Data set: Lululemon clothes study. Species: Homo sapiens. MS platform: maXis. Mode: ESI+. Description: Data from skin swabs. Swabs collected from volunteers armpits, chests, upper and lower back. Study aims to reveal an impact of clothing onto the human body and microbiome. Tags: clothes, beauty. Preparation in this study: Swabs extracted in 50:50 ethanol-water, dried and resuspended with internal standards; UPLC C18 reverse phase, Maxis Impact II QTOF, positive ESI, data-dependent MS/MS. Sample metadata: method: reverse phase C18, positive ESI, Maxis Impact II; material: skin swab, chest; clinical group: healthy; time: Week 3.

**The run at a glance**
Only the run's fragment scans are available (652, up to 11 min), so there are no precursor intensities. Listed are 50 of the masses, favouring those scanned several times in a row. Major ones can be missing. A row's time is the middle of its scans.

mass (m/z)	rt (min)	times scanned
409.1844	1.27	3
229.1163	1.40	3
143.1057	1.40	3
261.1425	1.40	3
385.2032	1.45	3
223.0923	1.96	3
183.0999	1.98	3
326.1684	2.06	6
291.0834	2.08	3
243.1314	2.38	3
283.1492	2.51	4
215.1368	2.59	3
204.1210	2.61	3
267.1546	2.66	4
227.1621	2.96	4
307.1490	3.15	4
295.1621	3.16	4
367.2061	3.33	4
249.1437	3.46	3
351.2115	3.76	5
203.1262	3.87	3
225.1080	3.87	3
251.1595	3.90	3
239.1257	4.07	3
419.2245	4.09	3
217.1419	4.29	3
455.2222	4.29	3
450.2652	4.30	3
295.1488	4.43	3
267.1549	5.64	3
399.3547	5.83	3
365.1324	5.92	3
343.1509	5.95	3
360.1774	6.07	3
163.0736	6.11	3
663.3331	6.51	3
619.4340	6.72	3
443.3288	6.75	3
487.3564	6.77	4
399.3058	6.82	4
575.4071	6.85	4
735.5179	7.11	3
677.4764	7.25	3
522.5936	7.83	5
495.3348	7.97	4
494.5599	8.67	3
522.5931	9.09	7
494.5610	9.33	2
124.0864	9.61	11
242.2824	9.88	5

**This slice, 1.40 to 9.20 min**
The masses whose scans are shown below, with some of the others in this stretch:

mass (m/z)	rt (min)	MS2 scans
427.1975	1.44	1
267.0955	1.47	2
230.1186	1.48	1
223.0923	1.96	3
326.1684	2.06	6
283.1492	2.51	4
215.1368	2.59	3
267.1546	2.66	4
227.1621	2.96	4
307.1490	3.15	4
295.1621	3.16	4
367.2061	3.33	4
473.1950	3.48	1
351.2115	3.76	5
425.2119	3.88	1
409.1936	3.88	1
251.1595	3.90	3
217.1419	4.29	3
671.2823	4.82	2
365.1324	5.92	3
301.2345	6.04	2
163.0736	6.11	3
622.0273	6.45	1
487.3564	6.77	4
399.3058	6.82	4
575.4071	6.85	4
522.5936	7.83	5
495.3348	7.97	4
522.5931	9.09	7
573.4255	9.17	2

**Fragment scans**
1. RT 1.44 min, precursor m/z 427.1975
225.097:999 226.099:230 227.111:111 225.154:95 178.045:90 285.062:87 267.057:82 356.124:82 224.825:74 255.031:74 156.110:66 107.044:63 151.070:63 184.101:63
Tentatively Dinotefuran, CNC(=NCC1CCOC1)N[N+](=O)[O-] or a related isomer (C7H14N4O3, [2M+Na]+). (p = 0.61). Likely class: Organonitrogen compounds. This ion alone may not settle the call.
Peak assignments: 107.044: C2H7N2O3+; 156.110: C5H15N3NaO+; 255.031: C6H8N4NaO6+

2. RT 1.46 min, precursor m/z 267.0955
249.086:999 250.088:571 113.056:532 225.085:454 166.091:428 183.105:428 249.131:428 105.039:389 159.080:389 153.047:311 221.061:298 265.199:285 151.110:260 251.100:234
Precursor loses H2O to 249.086, C2H2O to 225.085.

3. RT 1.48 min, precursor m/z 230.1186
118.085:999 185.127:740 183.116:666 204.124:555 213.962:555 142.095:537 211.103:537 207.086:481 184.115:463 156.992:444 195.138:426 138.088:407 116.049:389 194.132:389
Ion formula probably C10H17N2O4+. The selected precursor is its M+1 isotope peak.

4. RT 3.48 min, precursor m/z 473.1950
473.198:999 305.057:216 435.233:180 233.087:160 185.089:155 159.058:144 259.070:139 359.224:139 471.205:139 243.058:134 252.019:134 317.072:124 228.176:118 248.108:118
Ion formula probably C20H34NaO11+. This ion alone may not settle the call.

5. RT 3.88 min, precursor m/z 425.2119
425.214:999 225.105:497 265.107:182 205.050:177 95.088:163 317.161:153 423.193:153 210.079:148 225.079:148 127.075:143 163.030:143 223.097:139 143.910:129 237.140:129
Unknown.

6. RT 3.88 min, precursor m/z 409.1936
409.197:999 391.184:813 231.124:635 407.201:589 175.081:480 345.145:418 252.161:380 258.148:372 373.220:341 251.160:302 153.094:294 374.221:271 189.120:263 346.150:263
Precursor loses H2O to 391.184, HCl to 373.220.

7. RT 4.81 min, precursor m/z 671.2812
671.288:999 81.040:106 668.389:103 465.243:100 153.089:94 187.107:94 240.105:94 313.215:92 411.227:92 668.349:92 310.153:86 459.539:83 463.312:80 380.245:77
Ion formula probably C30H48NaO15+. This ion alone may not settle the call.

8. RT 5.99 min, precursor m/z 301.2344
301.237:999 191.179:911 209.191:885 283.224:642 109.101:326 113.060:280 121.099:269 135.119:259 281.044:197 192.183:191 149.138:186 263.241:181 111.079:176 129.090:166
Probably MG 14:1, C17H32O4, as [M+H]+. (p = 0.75).
Peak assignments: 109.101: C8H13+; 111.079: C7H11O+; 113.060: C6H9O2+; 129.090: C7H13O2+; 135.119: C10H15+; 191.179: C14H23+; 209.191: C14H25O+ (loss of C3H8O3); 283.224: C17H31O3+ (loss of H2O); 301.237: C17H33O4+ precursor

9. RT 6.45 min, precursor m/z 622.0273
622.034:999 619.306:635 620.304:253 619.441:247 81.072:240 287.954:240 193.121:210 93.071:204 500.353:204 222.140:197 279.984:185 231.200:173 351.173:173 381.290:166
Small ions: 93.071 C7H9+.

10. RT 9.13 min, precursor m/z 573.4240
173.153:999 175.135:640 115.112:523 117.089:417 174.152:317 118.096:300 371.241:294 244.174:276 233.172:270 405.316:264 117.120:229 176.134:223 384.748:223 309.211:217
Small ions: 118.096 C4H12N3O+.

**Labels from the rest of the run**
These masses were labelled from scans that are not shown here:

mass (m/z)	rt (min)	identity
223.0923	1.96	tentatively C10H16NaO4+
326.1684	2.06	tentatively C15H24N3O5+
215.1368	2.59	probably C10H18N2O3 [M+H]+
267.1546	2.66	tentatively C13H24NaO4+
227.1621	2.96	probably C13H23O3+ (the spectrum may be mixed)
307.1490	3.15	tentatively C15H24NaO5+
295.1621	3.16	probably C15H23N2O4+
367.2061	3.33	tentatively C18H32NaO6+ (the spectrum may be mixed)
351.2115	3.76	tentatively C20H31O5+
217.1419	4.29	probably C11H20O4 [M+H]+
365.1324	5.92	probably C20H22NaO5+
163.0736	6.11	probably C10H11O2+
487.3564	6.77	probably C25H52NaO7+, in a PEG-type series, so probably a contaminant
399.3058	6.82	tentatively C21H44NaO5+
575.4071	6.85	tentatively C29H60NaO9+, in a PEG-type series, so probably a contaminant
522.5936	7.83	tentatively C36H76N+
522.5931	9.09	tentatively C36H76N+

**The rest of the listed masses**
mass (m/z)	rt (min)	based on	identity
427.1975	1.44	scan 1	tentatively Dinotefuran or an isomer, C7H14N4O3 [2M+Na]+
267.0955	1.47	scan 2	not assigned
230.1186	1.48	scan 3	perhaps an isotope peak of C10H17N2O4+
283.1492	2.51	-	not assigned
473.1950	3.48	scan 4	tentatively C20H34NaO11+
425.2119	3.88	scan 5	not assigned
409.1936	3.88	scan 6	not assigned
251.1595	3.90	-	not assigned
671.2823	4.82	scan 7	tentatively C30H48NaO15+
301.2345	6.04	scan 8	likely MG 14:1, C17H32O4 [M+H]+
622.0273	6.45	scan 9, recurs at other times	not assigned (perhaps background, or a peak's tail)
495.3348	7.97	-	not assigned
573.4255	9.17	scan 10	not assigned